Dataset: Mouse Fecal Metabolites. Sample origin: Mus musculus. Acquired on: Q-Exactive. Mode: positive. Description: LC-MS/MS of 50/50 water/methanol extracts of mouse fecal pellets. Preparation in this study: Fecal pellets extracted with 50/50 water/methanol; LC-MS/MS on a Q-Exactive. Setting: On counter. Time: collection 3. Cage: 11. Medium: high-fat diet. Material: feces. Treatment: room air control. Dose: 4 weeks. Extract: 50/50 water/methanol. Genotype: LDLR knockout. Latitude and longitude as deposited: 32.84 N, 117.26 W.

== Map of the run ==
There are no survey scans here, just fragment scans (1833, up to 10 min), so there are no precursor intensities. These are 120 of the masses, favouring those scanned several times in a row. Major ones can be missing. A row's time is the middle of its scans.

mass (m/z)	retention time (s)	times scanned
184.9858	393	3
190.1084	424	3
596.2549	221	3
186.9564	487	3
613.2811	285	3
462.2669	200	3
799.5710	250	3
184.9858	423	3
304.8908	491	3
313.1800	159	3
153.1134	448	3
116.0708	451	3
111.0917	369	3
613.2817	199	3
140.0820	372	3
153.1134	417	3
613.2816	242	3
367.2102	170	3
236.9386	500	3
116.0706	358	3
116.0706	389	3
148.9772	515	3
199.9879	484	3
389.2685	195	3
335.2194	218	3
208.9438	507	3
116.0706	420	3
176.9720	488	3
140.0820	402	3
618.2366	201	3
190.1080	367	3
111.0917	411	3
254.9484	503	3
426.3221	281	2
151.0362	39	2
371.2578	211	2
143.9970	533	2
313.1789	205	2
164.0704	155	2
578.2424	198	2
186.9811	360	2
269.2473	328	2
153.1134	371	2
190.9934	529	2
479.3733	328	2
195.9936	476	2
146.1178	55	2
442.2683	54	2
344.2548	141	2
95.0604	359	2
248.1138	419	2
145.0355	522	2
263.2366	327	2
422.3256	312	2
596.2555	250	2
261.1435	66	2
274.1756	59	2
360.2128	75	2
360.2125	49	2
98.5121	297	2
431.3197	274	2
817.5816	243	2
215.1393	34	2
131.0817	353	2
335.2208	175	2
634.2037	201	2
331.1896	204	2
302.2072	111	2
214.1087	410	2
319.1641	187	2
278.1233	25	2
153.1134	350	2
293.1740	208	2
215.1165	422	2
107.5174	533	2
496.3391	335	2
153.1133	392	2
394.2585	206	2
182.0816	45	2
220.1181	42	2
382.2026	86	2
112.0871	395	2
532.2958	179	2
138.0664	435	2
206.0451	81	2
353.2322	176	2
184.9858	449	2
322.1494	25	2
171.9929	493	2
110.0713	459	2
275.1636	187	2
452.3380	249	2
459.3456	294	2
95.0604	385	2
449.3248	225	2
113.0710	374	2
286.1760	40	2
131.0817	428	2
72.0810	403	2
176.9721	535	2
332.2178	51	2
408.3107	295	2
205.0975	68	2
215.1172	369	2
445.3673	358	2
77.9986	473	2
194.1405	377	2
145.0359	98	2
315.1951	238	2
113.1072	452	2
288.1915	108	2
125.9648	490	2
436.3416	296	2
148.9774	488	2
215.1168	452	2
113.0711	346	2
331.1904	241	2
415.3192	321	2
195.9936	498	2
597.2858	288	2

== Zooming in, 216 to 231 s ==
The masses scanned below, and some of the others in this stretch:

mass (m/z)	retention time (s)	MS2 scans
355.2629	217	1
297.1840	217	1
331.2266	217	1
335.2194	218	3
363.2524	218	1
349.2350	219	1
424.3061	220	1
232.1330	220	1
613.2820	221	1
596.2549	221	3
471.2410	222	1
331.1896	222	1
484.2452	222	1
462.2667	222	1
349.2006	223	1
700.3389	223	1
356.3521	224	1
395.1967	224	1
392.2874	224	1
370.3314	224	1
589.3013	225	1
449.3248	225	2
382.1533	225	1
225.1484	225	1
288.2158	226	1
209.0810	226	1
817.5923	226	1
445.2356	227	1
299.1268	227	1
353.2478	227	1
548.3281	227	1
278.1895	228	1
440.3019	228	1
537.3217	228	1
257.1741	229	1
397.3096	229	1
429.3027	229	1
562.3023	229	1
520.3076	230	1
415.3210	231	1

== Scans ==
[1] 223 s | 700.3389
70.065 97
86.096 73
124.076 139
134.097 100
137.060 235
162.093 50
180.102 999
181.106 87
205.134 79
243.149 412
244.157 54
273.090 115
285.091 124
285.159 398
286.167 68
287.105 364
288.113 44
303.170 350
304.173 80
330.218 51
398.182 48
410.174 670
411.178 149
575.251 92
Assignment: Likely formula C35H49N5O8S ([M+H]+, ion C35H50N5O8S+). Likely class: Tetrapyrroles and derivatives.
Ranked candidates for C35H49N5O8S [M+H]+:
  CCC1=C(C)C(Cc2[nH]c(Cc3[nH]c(CC4NC(=O)C(C)=C4CC)c(C)c3CCC(=O)O)c(CCC(=O)NCCS(=O)(=O)O)c2C)NC1=O (in silico), p=0.06
  CCC1=C(C)C(Cc2[nH]c(Cc3[nH]c(CC4NC(=O)C(C)=C4CC)c(C)c3CCC(=O)NCCS(=O)(=O)O)c(CCC(=O)O)c2C)NC1=O (in silico), p=0.05
  not listed, p=0.89
Peak formulas, by exact mass:
  m/z 330.218 C19H28N3O2+
  m/z 303.170 C17H23N2O3+
  m/z 244.157 C13H18N5+
  m/z 243.149 C15H19N2O+
  m/z 205.134 C12H17N2O+
  m/z 180.102 C10H14NO2+
  m/z 137.060 C8H9O2+
  m/z 134.097 C9H12N+
  m/z 124.076 C7H10NO+
  m/z 86.096 C5H12N+
  m/z 70.065 C4H8N+

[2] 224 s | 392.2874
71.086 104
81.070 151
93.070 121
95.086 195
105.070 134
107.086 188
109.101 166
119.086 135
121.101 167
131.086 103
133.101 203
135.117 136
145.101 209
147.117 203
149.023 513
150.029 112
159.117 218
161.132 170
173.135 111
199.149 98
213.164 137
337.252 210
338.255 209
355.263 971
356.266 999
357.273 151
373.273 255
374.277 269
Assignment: Composition C24H39O4+; not identified further. Likely class: Steroids and steroid derivatives. What was isolated is the M+1 isotope of that ion.

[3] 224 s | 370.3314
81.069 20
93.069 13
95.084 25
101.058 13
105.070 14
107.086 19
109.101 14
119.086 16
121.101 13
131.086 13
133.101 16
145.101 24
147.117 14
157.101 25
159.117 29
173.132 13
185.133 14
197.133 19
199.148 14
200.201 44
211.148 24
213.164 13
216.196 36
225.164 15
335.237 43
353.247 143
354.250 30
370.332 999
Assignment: Low-mass fragments fit 159.117 C12H15+, 157.101 C12H13+, 147.117 C11H15+, 145.101 C11H13+, 133.101 C10H13+, 131.086 C10H11+, 119.086 C9H11+, 109.101 C8H13+, 107.086 C8H11+, 105.070 C8H9+. No confident formula. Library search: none.

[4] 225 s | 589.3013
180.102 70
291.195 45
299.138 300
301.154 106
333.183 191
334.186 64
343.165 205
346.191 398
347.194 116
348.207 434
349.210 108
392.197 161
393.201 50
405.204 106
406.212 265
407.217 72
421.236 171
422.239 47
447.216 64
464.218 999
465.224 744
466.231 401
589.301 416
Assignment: Likely formula C33H40N4O6 ([M+H]+, ion C33H41N4O6+). Likely class: Tetrapyrroles and derivatives.
Ranked candidates for C33H40N4O6 [M+H]+:
  CC=C1C(=CC2=NC(=Cc3[nH]c(CC4NC(=O)C(CC)=C4C)c(C)c3CCC(=O)O)C(CCC(=O)O)=C2C)NC(=O)C1C (in silico), p=0.13
  not listed, p=0.87
Peak formulas, by exact mass:
  m/z 589.301 C33H41N4O6+ (precursor)
  m/z 466.231 C26H32N3O5+ (C7H9NO lost)
  m/z 465.224 C28H33O6+ (C5H8N4 lost)
  m/z 464.218 C26H30N3O5+ (C7H11NO lost)
  m/z 447.216 C28H31O5+ (C5H10N4O lost)
  m/z 406.212 C24H28N3O3+ (C9H13NO3 lost)
  m/z 392.197 C23H26N3O3+ (C10H15NO3 lost)
  m/z 348.207 C22H26N3O+
  m/z 346.191 C22H24N3O+
  m/z 343.165 C19H23N2O4+
  m/z 301.154 C17H21N2O3+
  m/z 299.138 C17H19N2O3+
  m/z 291.195 C18H27O3+
  m/z 180.102 C10H14NO2+

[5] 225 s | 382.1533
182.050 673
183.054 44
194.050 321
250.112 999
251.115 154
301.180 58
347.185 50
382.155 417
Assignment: Likely CSc1nc(NCC=C(C)C)c2ncn(C3OC(CO)C(O)C3O)c2n1 (C16H23N5O4S, [M+H]+). Likely class: Purine nucleosides.
Ranked candidates for C16H23N5O4S [M+H]+:
  CSc1nc(NCC=C(C)C)c2ncn(C3OC(CO)C(O)C3O)c2n1, p=0.73
  not listed, p=0.27
Peak formulas, by exact mass:
  m/z 382.155 C16H24N5O4S+ (precursor)
  m/z 250.112 C11H16N5S+ (*n1cnc2c(NCC=C(C)C)nc(SC)nc21)
  m/z 182.050 C6H8N5S+

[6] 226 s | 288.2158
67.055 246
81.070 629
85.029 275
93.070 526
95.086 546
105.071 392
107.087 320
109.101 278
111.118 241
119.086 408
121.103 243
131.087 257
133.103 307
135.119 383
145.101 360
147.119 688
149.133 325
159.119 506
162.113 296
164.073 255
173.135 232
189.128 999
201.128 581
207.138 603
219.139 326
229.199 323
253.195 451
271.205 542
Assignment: Best ion formula, uncertain: C15H30NO4+.

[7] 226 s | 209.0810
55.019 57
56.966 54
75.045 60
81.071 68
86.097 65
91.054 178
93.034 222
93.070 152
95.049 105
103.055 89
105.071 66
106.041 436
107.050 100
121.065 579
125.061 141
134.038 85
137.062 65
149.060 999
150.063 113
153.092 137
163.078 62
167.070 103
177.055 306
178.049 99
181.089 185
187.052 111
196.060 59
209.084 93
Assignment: Composition C11H13O4+; not identified further.
Peak formulas, by exact mass:
  m/z 177.055 C10H9O3+ (CH4O lost)
  m/z 167.070 C9H11O3+ (C2H2O lost)
  m/z 153.092 C9H13O2+ (C2O2 lost)
  m/z 149.060 C9H9O2+ (C2H4O2 lost)
  m/z 121.065 C8H9O+ (C3H4O3 lost)
  m/z 107.050 C7H7O+ (C4H6O3 lost)
  m/z 105.071 C8H9+ (C3H4O4 lost)
  m/z 103.055 C8H7+ (C3H6O4 lost)
  m/z 95.049 C6H7O+ (C5H6O3 lost)
  m/z 93.070 C7H9+ (C4H4O4 lost)
  m/z 93.034 C6H5O+ (C5H8O3 lost)
  m/z 91.054 C7H7+ (C4H6O4 lost)
  m/z 81.071 C6H9+ (C5H4O4 lost)
  m/z 75.045 C3H7O2+ (C8H6O2 lost)
  m/z 55.019 C3H3O+ (C8H10O3 lost)

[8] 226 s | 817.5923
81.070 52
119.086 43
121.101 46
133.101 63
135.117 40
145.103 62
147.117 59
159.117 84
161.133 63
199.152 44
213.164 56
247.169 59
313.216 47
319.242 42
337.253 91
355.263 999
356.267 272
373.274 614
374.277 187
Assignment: Low-mass fragments fit 161.133 C12H17+, 159.117 C12H15+, 147.117 C11H15+, 133.101 C10H13+, 81.070 C6H9+. No confident formula. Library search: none.

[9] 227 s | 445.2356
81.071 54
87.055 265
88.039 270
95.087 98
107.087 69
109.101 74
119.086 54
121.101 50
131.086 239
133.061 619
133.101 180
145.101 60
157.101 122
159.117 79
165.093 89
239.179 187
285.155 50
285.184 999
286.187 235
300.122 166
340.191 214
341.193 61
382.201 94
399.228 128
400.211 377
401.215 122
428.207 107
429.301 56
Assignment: Best ion formula, uncertain: C24H38KO5+. This ion alone may not settle the call. Some main peaks are unassigned, so the spectrum may be mixed.

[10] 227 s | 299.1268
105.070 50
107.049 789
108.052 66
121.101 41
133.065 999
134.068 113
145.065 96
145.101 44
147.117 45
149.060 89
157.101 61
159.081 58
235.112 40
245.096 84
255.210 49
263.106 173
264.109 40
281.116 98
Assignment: C18H18O4, [M+H]+: Enterolactone or an isomer (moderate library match). O=C1OCC(Cc2cccc(O)c2)C1Cc1cccc(O)c1. Class: Lignans, neolignans and related compounds / Furanoid lignans.
Peak formulas, by exact mass:
  m/z 281.116 C18H17O3+ (H2O lost)
  m/z 263.106 C18H15O2+ (2 H2O lost)
  m/z 245.096 C18H13O+ (3 H2O lost)
  m/z 235.112 C17H15O+ (CH2O2 + H2O lost)
  m/z 159.081 C11H11O+ (C7H8O3 lost)
  m/z 149.060 C9H9O2+ (C9H10O2 lost)
  m/z 145.065 C10H9O+ (C8H10O3 lost)
  m/z 133.065 C9H9O+ (C9H10O3 lost)
  m/z 107.049 C7H7O+ (C11H12O3 lost)
  m/z 105.070 C8H9+ (C10H10O4 lost)

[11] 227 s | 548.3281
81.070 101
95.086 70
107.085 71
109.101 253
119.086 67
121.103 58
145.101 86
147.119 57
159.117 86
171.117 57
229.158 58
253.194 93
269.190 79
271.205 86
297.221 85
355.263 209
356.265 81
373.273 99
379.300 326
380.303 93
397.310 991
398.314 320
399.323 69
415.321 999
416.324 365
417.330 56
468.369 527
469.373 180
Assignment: Best ion formula, uncertain: C27H50NO8S+.

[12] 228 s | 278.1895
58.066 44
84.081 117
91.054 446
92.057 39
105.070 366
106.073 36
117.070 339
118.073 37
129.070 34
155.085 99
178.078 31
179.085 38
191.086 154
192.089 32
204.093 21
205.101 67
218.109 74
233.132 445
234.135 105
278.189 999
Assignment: [M+H]+, C20H23N, CN(C)CCC=C1c2ccccc2CCc2ccccc21, Amitriptyline [level 2]. Class: Dibenzocycloheptenes.
Peak formulas, by exact mass:
  m/z 278.189 C20H24N+ (precursor)
  m/z 233.132 C18H17+ (C2H7N lost)
  m/z 205.101 C16H13+ (*C=C1c2ccccc2CCc2ccccc21)
  m/z 191.086 C15H11+ (C5H13N lost)
  m/z 179.085 C14H11+ (C6H13N lost)
  m/z 155.085 C12H11+ (C8H13N lost)
  m/z 129.070 C10H9+ (C10H15N lost)
  m/z 117.070 C9H9+ (C11H15N lost)
  m/z 105.070 C8H9+ (C12H15N lost)
  m/z 91.054 C7H7+ benzyl/tropylium
  m/z 84.081 C5H10N+ (C15H14 lost)
  m/z 58.066 C3H8N+ dimethyliminium

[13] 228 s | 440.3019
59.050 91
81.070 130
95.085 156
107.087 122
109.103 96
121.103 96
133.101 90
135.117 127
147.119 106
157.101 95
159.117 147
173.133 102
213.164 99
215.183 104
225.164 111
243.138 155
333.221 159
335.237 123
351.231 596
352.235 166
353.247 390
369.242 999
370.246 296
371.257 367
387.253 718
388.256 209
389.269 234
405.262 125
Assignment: Likely formula C24H38O6 ([M+NH4]+, ion C24H42NO6+). Likely class: Steroids and steroid derivatives.
Ranked candidates for C24H38O6 [M+NH4]+:
  CC(CCC(=O)O)C1CCC2C3C(=O)C(O)C4CC(O)CCC4(C)C3CC(O)C12C, p=0.08
  CC(CCC(=O)O)C1CCC2C3C(O)CC4CC(O)CCC4(C)C3C(O)C(=O)C12C, p=0.05
  not listed, p=0.87
Peak formulas, by exact mass:
  m/z 405.262 C24H37O5+ (H2O + NH3 lost)
  m/z 387.253 C24H35O4+ (2 H2O + NH3 lost)
  m/z 369.242 C24H33O3+
  m/z 351.231 C24H31O2+
  m/z 225.164 C17H21+
  m/z 213.164 C16H21+
  m/z 173.133 C13H17+
  m/z 159.117 C12H15+
  m/z 157.101 C12H13+
  m/z 135.117 C10H15+
  m/z 133.101 C10H13+
  m/z 109.103 C8H13+
  m/z 107.087 C8H11+
  m/z 95.085 C7H11+
  m/z 81.070 C6H9+
  m/z 59.050 C3H7O+

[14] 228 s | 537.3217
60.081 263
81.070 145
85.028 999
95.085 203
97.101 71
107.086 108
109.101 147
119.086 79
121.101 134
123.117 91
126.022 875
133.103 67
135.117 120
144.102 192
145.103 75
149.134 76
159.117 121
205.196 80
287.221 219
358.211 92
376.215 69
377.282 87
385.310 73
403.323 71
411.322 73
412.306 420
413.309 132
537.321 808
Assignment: Likely formula C25H48N2O8S ([M+H]+, ion C25H49N2O8S+). Likely class: Fatty Acyls.
Ranked candidates for C25H48N2O8S [M+H]+:
  C[N+](C)(C)CC(CC(=O)[O-])OC(=O)CCCCCCCCCCCCCCC(=O)NCCS(=O)(=O)O (in silico), p=0.21
  not listed, p=0.79
Peak formulas, by exact mass:
  m/z 537.321 C25H49N2O8S+ (precursor)
  m/z 412.306 C23H42NO5+ (C2H7NO3S lost)
  m/z 411.322 C23H43N2O4+ (C2H6O4S lost)
  m/z 403.323 C23H47O3S+ (C2H2N2O5 lost)
  m/z 376.215 C18H34NO5S+ (C7H15NO3 lost)
  m/z 287.221 C16H31O4+
  m/z 205.196 C15H25+
  m/z 159.117 C12H15+
  m/z 144.102 C7H14NO2+
  m/z 135.117 C10H15+
  m/z 126.022 C2H8NO3S+
  m/z 123.117 C9H15+
  m/z 119.086 C9H11+
  m/z 109.101 C8H13+
  m/z 107.086 C8H11+
  m/z 97.101 C7H13+
  m/z 95.085 C7H11+
  m/z 85.028 C4H5O2+
  m/z 81.070 C6H9+
  m/z 60.081 C3H10N+

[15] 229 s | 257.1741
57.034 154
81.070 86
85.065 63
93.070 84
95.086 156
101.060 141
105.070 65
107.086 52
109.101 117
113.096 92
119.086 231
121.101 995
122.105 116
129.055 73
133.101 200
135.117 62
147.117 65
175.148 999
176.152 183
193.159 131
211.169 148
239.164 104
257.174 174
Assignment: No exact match. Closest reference: Dodecanedioic acid, O=C(O)CCCCCCCCCCC(=O)O ([M+H]+ 231.1591), shifted by +26.0157 (+C2H2). Likely C14H24O4, observed as [M+H]+. Treat the relationship as a lead only.
Peak formulas, by exact mass:
  m/z 257.174 C14H25O4+ (precursor)
  m/z 239.164 C14H23O3+ (H2O lost)
  m/z 211.169 C13H23O2+ (CH2O2 lost)
  m/z 193.159 C13H21O+ (CH2O2 + H2O lost)
  m/z 175.148 C13H19+
  m/z 147.117 C11H15+
  m/z 135.117 C10H15+ (C4H10O4 lost)
  m/z 133.101 C10H13+
  m/z 119.086 C9H11+
  m/z 109.101 C8H13+ (C6H12O4 lost)
  m/z 107.086 C8H11+ (C6H14O4 lost)
  m/z 105.070 C8H9+
  m/z 101.060 C5H9O2+ (C9H16O2 lost)
  m/z 95.086 C7H11+ (C7H14O4 lost)
  m/z 93.070 C7H9+ (C7H16O4 lost)
  m/z 85.065 C5H9O+ (C9H16O3 lost)
  m/z 81.070 C6H9+ (C8H16O4 lost)
  m/z 57.034 C3H5O+

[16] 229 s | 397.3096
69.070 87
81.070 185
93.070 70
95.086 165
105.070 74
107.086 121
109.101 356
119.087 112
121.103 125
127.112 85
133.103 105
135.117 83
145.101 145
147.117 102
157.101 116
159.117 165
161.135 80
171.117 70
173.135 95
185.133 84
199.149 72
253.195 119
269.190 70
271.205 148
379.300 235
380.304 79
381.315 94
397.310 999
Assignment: Composition C27H41O2+; not identified further. Likely class: Steroids and steroid derivatives.
Peak formulas, by exact mass:
  m/z 397.310 C27H41O2+ (precursor)
  m/z 379.300 C27H39O+ (H2O lost)
  m/z 271.205 C19H27O+ (C8H14O lost)
  m/z 269.190 C19H25O+ (C8H16O lost)
  m/z 253.195 C19H25+ (C8H16O2 lost)
  m/z 199.149 C15H19+ (C12H22O2 lost)
  m/z 185.133 C14H17+
  m/z 171.117 C13H15+
  m/z 159.117 C12H15+
  m/z 157.101 C12H13+
  m/z 147.117 C11H15+
  m/z 145.101 C11H13+
  m/z 135.117 C10H15+
  m/z 127.112 C8H15O+
  m/z 109.101 C8H13+
  m/z 107.086 C8H11+
  m/z 105.070 C8H9+
  m/z 95.086 C7H11+
  m/z 93.070 C7H9+
  m/z 81.070 C6H9+
  m/z 69.070 C5H9+

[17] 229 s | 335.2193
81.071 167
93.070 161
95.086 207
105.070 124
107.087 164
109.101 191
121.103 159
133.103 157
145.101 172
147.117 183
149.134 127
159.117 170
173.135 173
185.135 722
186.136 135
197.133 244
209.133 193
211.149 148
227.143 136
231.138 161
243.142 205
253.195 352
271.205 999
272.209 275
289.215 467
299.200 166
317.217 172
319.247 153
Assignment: Likely formula C20H30O4 ([M+H]+, ion C20H31O4+).
Ranked candidates for C20H30O4 [M+H]+:
  Agathic acid, C=C1CCC2C(C)(C(=O)O)CCCC2(C)C1CCC(C)=CC(=O)O, p=0.17
  C=CC1(C)CC(O)C2(CCC3C(C)(C(=O)O)CCCC3(C)C2=O)C1, p=0.11
  CC1(C(=O)O)CCCC2(C)C3CCC4CC3(CCC12)CC4C(=O)O, p=0.07
  not listed, p=0.65
Peak formulas, by exact mass:
  m/z 299.200 C20H27O2+ (2 H2O lost)
  m/z 289.215 C19H29O2+ (CH2O2 lost)
  m/z 271.205 C19H27O+ (CH2O2 + H2O lost)
  m/z 253.195 C19H25+
  m/z 231.138 C15H19O2+ (C5H12O2 lost)
  m/z 159.117 C12H15+ (C8H16O4 lost)
  m/z 147.117 C11H15+ (C9H16O4 lost)
  m/z 145.101 C11H13+ (C9H18O4 lost)
  m/z 109.101 C8H13+
  m/z 107.087 C8H11+
  m/z 105.070 C8H9+
  m/z 95.086 C7H11+
  m/z 93.070 C7H9+
  m/z 81.071 C6H9+

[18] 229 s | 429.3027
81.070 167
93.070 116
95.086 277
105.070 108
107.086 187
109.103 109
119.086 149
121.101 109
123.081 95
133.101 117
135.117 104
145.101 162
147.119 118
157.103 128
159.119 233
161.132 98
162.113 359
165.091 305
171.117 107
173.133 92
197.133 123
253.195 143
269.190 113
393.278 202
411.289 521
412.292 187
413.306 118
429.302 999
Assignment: Composition C27H41O4+; not identified further. Likely class: Steroids and steroid derivatives.
Peak formulas, by exact mass:
  m/z 429.302 C27H41O4+ (precursor)
  m/z 411.289 C27H39O3+ (H2O lost)
  m/z 393.278 C27H37O2+ (2 H2O lost)
  m/z 269.190 C19H25O+ (C8H16O3 lost)
  m/z 253.195 C19H25+ (C8H16O4 lost)
  m/z 197.133 C15H17+
  m/z 173.133 C13H17+
  m/z 171.117 C13H15+
  m/z 165.091 C10H13O2+
  m/z 161.132 C12H17+
  m/z 145.101 C11H13+
  m/z 135.117 C10H15+
  m/z 133.101 C10H13+
  m/z 123.081 C8H11O+
  m/z 119.086 C9H11+
  m/z 107.086 C8H11+
  m/z 105.070 C8H9+
  m/z 95.086 C7H11+
  m/z 93.070 C7H9+
  m/z 81.070 C6H9+

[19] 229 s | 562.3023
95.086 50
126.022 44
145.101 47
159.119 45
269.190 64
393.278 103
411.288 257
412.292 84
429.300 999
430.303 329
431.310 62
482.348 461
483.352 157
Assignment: Best ion formula, uncertain: C27H48NO9S+.
Peak formulas, by exact mass:
  m/z 482.348 C27H48NO6+ (SO3 lost)
  m/z 429.300 C24H45O4S+ (C3H3NO5 lost)
  m/z 269.190 C19H25O+
  m/z 145.101 C11H13+
  m/z 95.086 C7H11+

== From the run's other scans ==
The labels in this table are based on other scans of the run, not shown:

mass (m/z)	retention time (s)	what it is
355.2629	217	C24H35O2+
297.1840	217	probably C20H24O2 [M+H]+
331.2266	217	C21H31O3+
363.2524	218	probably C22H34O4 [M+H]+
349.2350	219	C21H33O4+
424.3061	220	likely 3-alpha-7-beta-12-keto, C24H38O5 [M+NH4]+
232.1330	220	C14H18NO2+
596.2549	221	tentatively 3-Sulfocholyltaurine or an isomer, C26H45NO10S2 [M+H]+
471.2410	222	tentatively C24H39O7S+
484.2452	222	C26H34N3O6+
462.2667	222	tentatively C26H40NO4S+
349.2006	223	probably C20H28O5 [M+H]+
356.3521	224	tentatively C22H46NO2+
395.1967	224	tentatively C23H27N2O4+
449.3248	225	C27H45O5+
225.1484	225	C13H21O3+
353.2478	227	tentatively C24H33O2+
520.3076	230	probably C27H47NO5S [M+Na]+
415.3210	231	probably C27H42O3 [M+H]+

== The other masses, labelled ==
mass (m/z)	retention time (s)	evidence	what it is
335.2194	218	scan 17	probably C20H30O4 [M+H]+
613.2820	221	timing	probably [M+NH4]+ of the molecule that gives 596.2549 (tentatively 3-Sulfocholyltaurine or an isomer)
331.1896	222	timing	probably [M+H-H2O]+ of the molecule that gives 349.2006 (C20H28O5)
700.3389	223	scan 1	probably C35H49N5O8S [M+H]+
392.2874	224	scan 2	perhaps an isotope peak of C24H39O4+
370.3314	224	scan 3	unknown
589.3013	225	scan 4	probably C33H40N4O6 [M+H]+
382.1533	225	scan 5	likely CSc1nc(NCC=C(C)C)c2ncn(C3OC(CO)C(O)C3O)c2n1, C16H23N5O4S [M+H]+
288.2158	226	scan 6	tentatively C15H30NO4+
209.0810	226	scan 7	C11H13O4+
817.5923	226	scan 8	unknown
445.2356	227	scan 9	tentatively C24H38KO5+ (the spectrum may be mixed)
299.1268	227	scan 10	tentatively Enterolactone or an isomer, C18H18O4 [M+H]+
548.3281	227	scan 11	tentatively C27H50NO8S+
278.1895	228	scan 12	putatively Amitriptyline, C20H23N [M+H]+
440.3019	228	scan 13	probably C24H38O6 [M+NH4]+
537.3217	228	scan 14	probably C25H48N2O8S [M+H]+
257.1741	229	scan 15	probably C14H24O4 [M+H]+
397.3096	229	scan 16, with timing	probably [M+H-H2O]+ of the molecule that gives 415.3210 (C27H42O3)
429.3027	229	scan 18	C27H41O4+
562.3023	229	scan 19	tentatively C27H48NO9S+

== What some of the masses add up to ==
- At 221 s, 2 masses probably come from one molecule, tentatively 3-Sulfocholyltaurine or an isomer (C26H45NO10S2): 596.2549 [M+H]+ and 613.2820 [M+NH4]+.
- At 223 s, 2 masses probably come from one molecule, C20H28O5: 349.2006 [M+H]+ and 331.1896 [M+H-H2O]+.
- At 231 s, 2 masses probably come from one molecule, C27H42O3: 415.3210 [M+H]+ and 397.3096 [M+H-H2O]+.